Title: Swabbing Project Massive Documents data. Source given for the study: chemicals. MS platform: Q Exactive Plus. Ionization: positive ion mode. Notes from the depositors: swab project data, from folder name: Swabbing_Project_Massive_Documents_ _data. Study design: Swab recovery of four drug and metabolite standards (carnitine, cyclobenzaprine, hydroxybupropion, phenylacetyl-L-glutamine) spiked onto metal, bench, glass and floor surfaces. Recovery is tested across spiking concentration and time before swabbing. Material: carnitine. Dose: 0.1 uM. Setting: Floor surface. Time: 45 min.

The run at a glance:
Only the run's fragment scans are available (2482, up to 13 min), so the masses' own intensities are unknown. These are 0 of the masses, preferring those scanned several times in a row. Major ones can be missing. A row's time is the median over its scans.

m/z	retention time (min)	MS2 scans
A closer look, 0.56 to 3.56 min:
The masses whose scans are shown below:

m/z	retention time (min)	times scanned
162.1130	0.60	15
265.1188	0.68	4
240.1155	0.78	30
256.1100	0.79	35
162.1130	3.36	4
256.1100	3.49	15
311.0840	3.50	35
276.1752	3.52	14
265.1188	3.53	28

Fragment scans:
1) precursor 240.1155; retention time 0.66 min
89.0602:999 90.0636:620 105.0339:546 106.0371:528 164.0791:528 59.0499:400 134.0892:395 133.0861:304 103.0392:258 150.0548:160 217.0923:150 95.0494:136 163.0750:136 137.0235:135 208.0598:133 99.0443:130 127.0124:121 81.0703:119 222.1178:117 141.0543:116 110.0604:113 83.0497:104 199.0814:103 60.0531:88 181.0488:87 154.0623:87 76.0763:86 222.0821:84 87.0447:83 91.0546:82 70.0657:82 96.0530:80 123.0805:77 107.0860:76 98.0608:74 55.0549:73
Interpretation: Low-mass fragments fit 107.0860 C8H11+, 98.0608 C5H8NO+, 91.0546 C7H7+, 83.0497 C5H7O+, 81.0703 C6H9+, 76.0763 C3H10NO+, 70.0657 C4H8N+, 59.0499 C3H7O+, 55.0549 C4H7+. No confident formula. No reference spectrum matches.

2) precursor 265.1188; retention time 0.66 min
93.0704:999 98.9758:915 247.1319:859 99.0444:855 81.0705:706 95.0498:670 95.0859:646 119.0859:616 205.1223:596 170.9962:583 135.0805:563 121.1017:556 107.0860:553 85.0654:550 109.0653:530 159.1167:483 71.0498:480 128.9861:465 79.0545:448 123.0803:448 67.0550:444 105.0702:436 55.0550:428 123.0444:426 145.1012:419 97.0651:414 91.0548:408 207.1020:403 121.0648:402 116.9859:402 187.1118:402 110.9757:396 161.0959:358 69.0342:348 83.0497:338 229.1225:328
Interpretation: Ion formula C13H17N2O4+; adduct and structure open. A better scan would help confirm this.
Annotated peaks:
55.0550: C4H7+
67.0550: C5H7+ (loss of C8H10N2O4)
69.0342: C4H5O+ (loss of C9H12N2O3)
71.0498: C4H7O+ (loss of C9H10N2O3)
79.0545: C6H7+ (loss of C7H10N2O4)
81.0705: C6H9+ (loss of C7H8N2O4)
83.0497: C5H7O+ (loss of C8H10N2O3)
85.0654: C5H9O+ (loss of C8H8N2O3)
91.0548: C7H7+ (loss of C6H10N2O4)
93.0704: C7H9+ (loss of C6H8N2O4)
95.0498: C6H7O+ (loss of C7H10N2O3)
95.0859: C7H11+ (loss of C6H6N2O4)
97.0651: C6H9O+ (loss of C7H8N2O3)
99.0444: C5H7O2+ (loss of C8H10N2O2)
105.0702: C8H9+ (loss of C5H8N2O4)
107.0860: C8H11+ (loss of C5H6N2O4)
109.0653: C7H9O+ (loss of C6H8N2O3)
119.0859: C9H11+ (loss of C4H6N2O4)
121.0648: C8H9O+ (loss of C5H8N2O3)
121.1017: C9H13+ (loss of C4H4N2O4)
123.0444: C7H7O2+ (loss of C6H10N2O2)
123.0803: C8H11O+ (loss of C5H6N2O3)
135.0805: C9H11O+ (loss of C4H6N2O3)
145.1012: C11H13+ (loss of C2H4N2O4)
159.1167: C12H15+ (loss of CH2N2O4)
161.0959: C11H13O+ (loss of C2H4N2O3)
207.1020: C12H15O3+ (loss of CH2N2O)

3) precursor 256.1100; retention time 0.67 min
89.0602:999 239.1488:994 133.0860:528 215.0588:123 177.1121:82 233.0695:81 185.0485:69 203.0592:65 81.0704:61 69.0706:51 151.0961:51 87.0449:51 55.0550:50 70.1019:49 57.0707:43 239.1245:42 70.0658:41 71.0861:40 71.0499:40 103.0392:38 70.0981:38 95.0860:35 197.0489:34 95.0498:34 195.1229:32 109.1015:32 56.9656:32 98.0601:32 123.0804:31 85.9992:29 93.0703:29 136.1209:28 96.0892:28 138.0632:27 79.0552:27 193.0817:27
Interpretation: Reads as iron adduct ion (FeC10H25O2Na+). A better scan would help confirm this.

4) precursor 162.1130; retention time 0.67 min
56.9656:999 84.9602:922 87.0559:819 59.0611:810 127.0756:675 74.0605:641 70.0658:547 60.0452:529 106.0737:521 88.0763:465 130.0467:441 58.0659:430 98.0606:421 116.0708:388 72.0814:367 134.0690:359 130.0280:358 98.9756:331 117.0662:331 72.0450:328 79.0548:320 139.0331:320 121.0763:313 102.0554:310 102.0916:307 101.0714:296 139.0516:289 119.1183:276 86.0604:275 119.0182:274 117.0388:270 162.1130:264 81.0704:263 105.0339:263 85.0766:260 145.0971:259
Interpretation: Ion formula probably C7H16NO3+.

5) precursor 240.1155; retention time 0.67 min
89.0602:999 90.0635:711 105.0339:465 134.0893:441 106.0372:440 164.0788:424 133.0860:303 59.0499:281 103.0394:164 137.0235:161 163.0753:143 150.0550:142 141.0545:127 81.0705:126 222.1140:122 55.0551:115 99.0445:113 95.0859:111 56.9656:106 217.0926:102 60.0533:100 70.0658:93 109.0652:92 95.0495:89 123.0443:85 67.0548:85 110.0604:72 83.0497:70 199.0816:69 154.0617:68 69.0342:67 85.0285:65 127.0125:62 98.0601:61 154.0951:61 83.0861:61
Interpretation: Low-mass fragments fit 95.0859 C7H11+, 83.0861 C6H11+, 83.0497 C5H7O+, 81.0705 C6H9+, 70.0658 C4H8N+, 69.0342 C4H5O+, 67.0548 C5H7+, 59.0499 C3H7O+, 55.0551 C4H7+. No confident formula. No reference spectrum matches.

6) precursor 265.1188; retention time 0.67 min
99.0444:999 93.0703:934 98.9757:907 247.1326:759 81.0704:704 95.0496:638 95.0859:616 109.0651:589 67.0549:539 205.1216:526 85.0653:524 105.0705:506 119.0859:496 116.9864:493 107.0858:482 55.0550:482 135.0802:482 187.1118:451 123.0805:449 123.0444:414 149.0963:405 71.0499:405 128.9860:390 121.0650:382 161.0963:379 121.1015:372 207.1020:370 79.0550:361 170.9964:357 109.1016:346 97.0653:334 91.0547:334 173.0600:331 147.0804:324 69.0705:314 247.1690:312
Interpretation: Ion formula C13H17N2O4+; adduct and structure open. A better scan would help confirm this.
Annotated peaks:
55.0550: C4H7+
67.0549: C5H7+ (loss of C8H10N2O4)
69.0705: C5H9+ (loss of C8H8N2O4)
71.0499: C4H7O+ (loss of C9H10N2O3)
79.0550: C6H7+ (loss of C7H10N2O4)
81.0704: C6H9+ (loss of C7H8N2O4)
85.0653: C5H9O+ (loss of C8H8N2O3)
91.0547: C7H7+ (loss of C6H10N2O4)
93.0703: C7H9+ (loss of C6H8N2O4)
95.0496: C6H7O+ (loss of C7H10N2O3)
95.0859: C7H11+ (loss of C6H6N2O4)
97.0653: C6H9O+ (loss of C7H8N2O3)
99.0444: C5H7O2+ (loss of C8H10N2O2)
105.0705: C8H9+ (loss of C5H8N2O4)
107.0858: C8H11+ (loss of C5H6N2O4)
109.0651: C7H9O+ (loss of C6H8N2O3)
109.1016: C8H13+ (loss of C5H4N2O4)
119.0859: C9H11+ (loss of C4H6N2O4)
121.0650: C8H9O+ (loss of C5H8N2O3)
121.1015: C9H13+ (loss of C4H4N2O4)
123.0444: C7H7O2+ (loss of C6H10N2O2)
123.0805: C8H11O+ (loss of C5H6N2O3)
135.0802: C9H11O+ (loss of C4H6N2O3)
147.0804: C10H11O+ (loss of C3H6N2O3)
149.0963: C10H13O+ (loss of C3H4N2O3)
161.0963: C11H13O+ (loss of C2H4N2O3)
173.0600: C11H9O2+ (loss of C2H8N2O2)
207.1020: C12H15O3+ (loss of CH2N2O)

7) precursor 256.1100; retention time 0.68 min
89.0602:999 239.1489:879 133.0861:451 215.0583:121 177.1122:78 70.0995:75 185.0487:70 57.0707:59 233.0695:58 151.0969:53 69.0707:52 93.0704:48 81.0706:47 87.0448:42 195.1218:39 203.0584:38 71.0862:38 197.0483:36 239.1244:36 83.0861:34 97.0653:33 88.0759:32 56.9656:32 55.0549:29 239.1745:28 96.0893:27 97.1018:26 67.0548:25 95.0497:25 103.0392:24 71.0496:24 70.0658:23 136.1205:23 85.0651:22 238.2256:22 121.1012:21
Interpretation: Reads as iron adduct ion (FeC10H25O2Na+). A better scan would help confirm this.

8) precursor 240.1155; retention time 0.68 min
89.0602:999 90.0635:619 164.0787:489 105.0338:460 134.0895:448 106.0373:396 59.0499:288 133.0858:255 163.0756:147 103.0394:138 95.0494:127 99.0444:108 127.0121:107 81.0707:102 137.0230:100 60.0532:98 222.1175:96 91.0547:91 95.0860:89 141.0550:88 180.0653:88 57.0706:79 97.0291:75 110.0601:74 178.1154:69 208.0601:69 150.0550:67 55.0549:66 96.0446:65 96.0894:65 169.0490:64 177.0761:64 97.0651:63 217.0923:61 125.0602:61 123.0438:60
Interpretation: Low-mass fragments fit 95.0860 C7H11+, 91.0547 C7H7+, 81.0707 C6H9+, 59.0499 C3H7O+, 57.0706 C4H9+, 55.0549 C4H7+. No confident formula. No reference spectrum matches.

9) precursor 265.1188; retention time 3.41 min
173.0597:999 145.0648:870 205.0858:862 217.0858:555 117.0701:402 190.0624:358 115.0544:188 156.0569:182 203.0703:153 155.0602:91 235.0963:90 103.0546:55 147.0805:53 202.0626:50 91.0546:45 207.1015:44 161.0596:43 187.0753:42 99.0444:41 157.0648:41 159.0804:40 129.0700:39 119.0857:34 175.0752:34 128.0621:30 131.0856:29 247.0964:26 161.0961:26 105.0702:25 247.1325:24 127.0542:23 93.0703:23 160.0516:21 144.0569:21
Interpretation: Ion C13H17N2O4+, likely [M+H]+ of C13H16N2O4; structure open.
Annotated peaks:
91.0546: C7H7+ (loss of C6H10N2O4)
99.0444: C5H7O2+ (loss of C8H10N2O2)
103.0546: C8H7+ (loss of C5H10N2O4)
115.0544: C9H7+ (loss of C4H10N2O4)
117.0701: C9H9+ (loss of C4H8N2O4)
145.0648: C10H9O+ (loss of C3H8N2O3)
147.0805: C10H11O+ (loss of C3H6N2O3)
155.0602: C10H7N2+
156.0569: C11H8O+•
157.0648: C11H9O+ (loss of C2H8N2O3)
161.0596: C10H9O2+ (loss of C3H8N2O2)
173.0597: C11H9O2+ (loss of C2H8N2O2)
187.0753: C12H11O2+ (loss of CH6N2O2)
190.0624: C11H10O3+•
203.0703: C12H11O3+ (loss of CH6N2O)
205.0858: C12H13O3+ (loss of CH4N2O)
207.1015: C12H15O3+ (loss of CH2N2O)

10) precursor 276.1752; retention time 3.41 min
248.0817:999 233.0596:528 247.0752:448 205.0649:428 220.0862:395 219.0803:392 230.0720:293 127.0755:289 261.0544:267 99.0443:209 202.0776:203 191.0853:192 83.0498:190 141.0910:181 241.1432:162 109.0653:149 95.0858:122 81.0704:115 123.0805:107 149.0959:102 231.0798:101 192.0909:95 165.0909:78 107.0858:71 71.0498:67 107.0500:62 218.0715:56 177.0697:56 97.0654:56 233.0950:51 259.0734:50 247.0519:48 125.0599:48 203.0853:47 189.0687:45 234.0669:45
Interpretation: Low-mass fragments fit 97.0654 C6H9O+, 95.0858 C7H11+, 83.0498 C5H7O+, 81.0704 C6H9+, 71.0498 C4H7O+. No confident formula. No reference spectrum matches.

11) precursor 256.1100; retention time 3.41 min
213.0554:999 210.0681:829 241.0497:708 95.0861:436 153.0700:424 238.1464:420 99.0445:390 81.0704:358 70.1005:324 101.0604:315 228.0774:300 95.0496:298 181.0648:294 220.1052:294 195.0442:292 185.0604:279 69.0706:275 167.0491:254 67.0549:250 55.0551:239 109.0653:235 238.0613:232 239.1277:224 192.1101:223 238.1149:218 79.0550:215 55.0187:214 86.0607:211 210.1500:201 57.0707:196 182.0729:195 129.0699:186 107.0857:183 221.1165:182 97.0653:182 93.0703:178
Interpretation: Ion C13H19ClNO2+, likely [M+H]+ of C13H18ClNO2; structure open. A better scan would help confirm this.
Ranked candidates for C13H18ClNO2 [M+H]+:
hydroxybupropion, CC(NC(C)(C)CO)C(=O)c1cccc(Cl)c1: 0.10
Radafaxine, CC1NC(C)(C)COC1(O)c1cccc(Cl)c1: 0.09
none of these: 0.81
Annotated peaks:
55.0187: C3H3O+
55.0551: C4H7+
57.0707: C4H9+ (loss of C9H10ClNO2)
67.0549: C5H7+ (loss of C8H12ClNO2)
69.0706: C5H9+ (loss of C8H10ClNO2)
79.0550: C6H7+ (loss of C7H12ClNO2)
81.0704: C6H9+ (loss of C7H10ClNO2)
86.0607: C4H8NO+ (loss of C9H11ClO)
93.0703: C7H9+ (loss of C6H10ClNO2)
95.0496: C6H7O+ (loss of C7H12ClNO)
95.0861: C7H11+ (loss of C6H8ClNO2)
97.0653: C6H9O+ (loss of C7H10ClNO)
99.0445: C5H7O2+ (loss of C8H12ClN)
101.0604: C5H9O2+ (loss of C8H10ClN)
107.0857: C8H11+ (loss of C5H8ClNO2)
109.0653: C7H9O+ (loss of C6H10ClNO)
129.0699: C10H9+
167.0491: C9H10ClN+•
181.0648: C10H12ClN+•
182.0729: C10H13ClN+ (loss of C3H6O2)
185.0604: C9H12ClNO+•
195.0442: C10H10ClNO+•
210.0681: C11H13ClNO+ (loss of C2H6O)
213.0554: C10H12ClNO2+•
228.0774: C11H15ClNO2+ (loss of C2H4)

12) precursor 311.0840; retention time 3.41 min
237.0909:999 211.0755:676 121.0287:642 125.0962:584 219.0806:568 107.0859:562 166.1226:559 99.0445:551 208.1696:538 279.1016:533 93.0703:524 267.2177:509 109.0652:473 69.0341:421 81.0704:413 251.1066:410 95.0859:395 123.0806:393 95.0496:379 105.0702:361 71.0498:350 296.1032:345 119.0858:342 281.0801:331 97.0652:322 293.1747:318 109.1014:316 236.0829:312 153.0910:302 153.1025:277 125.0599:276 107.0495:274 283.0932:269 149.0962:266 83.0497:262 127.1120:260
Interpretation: Low-mass fragments fit 119.0858 C9H11+, 109.1014 C8H13+, 107.0859 C8H11+, 105.0702 C8H9+, 95.0859 C7H11+, 93.0703 C7H9+, 83.0497 C5H7O+, 81.0704 C6H9+, 71.0498 C4H7O+, 69.0341 C4H5O+. Formula candidates: C18H16O3P+ 0.41; C19H16ClO2+ 0.13. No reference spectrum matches.

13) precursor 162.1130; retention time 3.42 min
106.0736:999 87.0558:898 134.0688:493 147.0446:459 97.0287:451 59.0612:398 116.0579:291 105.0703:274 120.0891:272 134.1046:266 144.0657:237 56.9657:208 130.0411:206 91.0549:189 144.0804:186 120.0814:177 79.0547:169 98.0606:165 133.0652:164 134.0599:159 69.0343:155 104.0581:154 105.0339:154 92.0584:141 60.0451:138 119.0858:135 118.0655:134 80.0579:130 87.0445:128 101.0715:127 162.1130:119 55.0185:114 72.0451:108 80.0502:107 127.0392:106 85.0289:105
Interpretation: Ion formula probably C7H16NO3+. Some main peaks are unassigned, so the spectrum may be mixed.

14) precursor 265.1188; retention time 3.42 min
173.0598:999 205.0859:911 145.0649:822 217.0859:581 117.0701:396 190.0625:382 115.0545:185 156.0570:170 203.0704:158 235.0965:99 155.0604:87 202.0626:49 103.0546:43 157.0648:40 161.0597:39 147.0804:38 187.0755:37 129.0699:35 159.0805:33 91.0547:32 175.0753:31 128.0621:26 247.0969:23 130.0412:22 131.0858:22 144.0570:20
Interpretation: Ion C13H17N2O4+, likely [M+H]+ of C13H16N2O4; structure open.
Annotated peaks:
103.0546: C8H7+ (loss of C5H10N2O4)
115.0545: C9H7+ (loss of C4H10N2O4)
117.0701: C9H9+ (loss of C4H8N2O4)
145.0649: C10H9O+ (loss of C3H8N2O3)
155.0604: C10H7N2+
156.0570: C11H8O+•
157.0648: C11H9O+ (loss of C2H8N2O3)
173.0598: C11H9O2+ (loss of C2H8N2O2)
190.0625: C11H10O3+•
203.0704: C12H11O3+ (loss of CH6N2O)
205.0859: C12H13O3+ (loss of CH4N2O)

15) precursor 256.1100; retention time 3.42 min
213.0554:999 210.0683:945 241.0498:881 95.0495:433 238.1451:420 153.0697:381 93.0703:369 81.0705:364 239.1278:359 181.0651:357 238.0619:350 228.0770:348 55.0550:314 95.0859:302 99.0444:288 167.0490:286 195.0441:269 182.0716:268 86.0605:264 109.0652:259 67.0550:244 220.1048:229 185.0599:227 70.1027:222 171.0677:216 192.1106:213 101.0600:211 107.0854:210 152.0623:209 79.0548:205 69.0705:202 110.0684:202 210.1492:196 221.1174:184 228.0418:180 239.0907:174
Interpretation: Ion formula probably C13H19ClNO2+. A better scan would help confirm this.
Ranked candidates for C13H18ClNO2 [M+H]+:
hydroxybupropion, CC(NC(C)(C)CO)C(=O)c1cccc(Cl)c1: 0.09
Radafaxine, CC1NC(C)(C)COC1(O)c1cccc(Cl)c1: 0.08
none of these: 0.83
Annotated peaks:
55.0550: C4H7+
67.0550: C5H7+ (loss of C8H12ClNO2)
69.0705: C5H9+ (loss of C8H10ClNO2)
79.0548: C6H7+ (loss of C7H12ClNO2)
81.0705: C6H9+ (loss of C7H10ClNO2)
86.0605: C4H8NO+ (loss of C9H11ClO)
93.0703: C7H9+ (loss of C6H10ClNO2)
95.0495: C6H7O+ (loss of C7H12ClNO)
95.0859: C7H11+ (loss of C6H8ClNO2)
99.0444: C5H7O2+ (loss of C8H12ClN)
101.0600: C5H9O2+ (loss of C8H10ClN)
107.0854: C8H11+ (loss of C5H8ClNO2)
109.0652: C7H9O+ (loss of C6H10ClNO)
167.0490: C9H10ClN+•
181.0651: C10H12ClN+•
185.0599: C9H12ClNO+•
195.0441: C10H10ClNO+•
210.0683: C11H13ClNO+ (loss of C2H6O)
213.0554: C10H12ClNO2+•

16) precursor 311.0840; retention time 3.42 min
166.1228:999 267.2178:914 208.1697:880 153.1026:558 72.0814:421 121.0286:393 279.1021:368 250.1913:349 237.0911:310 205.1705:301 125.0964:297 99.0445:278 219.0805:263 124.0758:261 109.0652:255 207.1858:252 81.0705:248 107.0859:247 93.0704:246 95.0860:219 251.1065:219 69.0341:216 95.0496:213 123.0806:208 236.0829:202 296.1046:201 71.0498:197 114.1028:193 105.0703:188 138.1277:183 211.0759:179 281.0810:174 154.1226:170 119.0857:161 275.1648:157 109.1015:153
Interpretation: Low-mass fragments fit 119.0857 C9H11+, 109.1015 C8H13+, 107.0859 C8H11+, 105.0703 C8H9+, 95.0860 C7H11+, 93.0704 C7H9+, 81.0705 C6H9+, 72.0814 C4H10N+, 71.0498 C4H7O+, 69.0341 C4H5O+. No confident formula. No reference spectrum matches.

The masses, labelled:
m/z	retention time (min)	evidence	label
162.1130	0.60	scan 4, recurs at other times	tentatively C7H16NO3+ (perhaps background, or a peak's tail)
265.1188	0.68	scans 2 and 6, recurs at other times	probably C13H17N2O4+ (perhaps background, or a peak's tail)
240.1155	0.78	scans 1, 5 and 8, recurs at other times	unknown (perhaps background, or a peak's tail)
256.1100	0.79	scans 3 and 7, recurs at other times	probably an iron adduct ion (perhaps background, or a peak's tail)
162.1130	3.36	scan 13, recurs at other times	tentatively C7H16NO3+ (the spectrum may be mixed) (perhaps background, or a peak's tail)
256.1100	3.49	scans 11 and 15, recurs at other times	probably C13H18ClNO2 [M+H]+ (perhaps background, or a peak's tail)
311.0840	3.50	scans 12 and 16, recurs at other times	unknown (perhaps background, or a peak's tail)
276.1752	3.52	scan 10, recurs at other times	unknown (perhaps background, or a peak's tail)
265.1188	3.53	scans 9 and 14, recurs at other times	probably C13H16N2O4 [M+H]+ (perhaps background, or a peak's tail)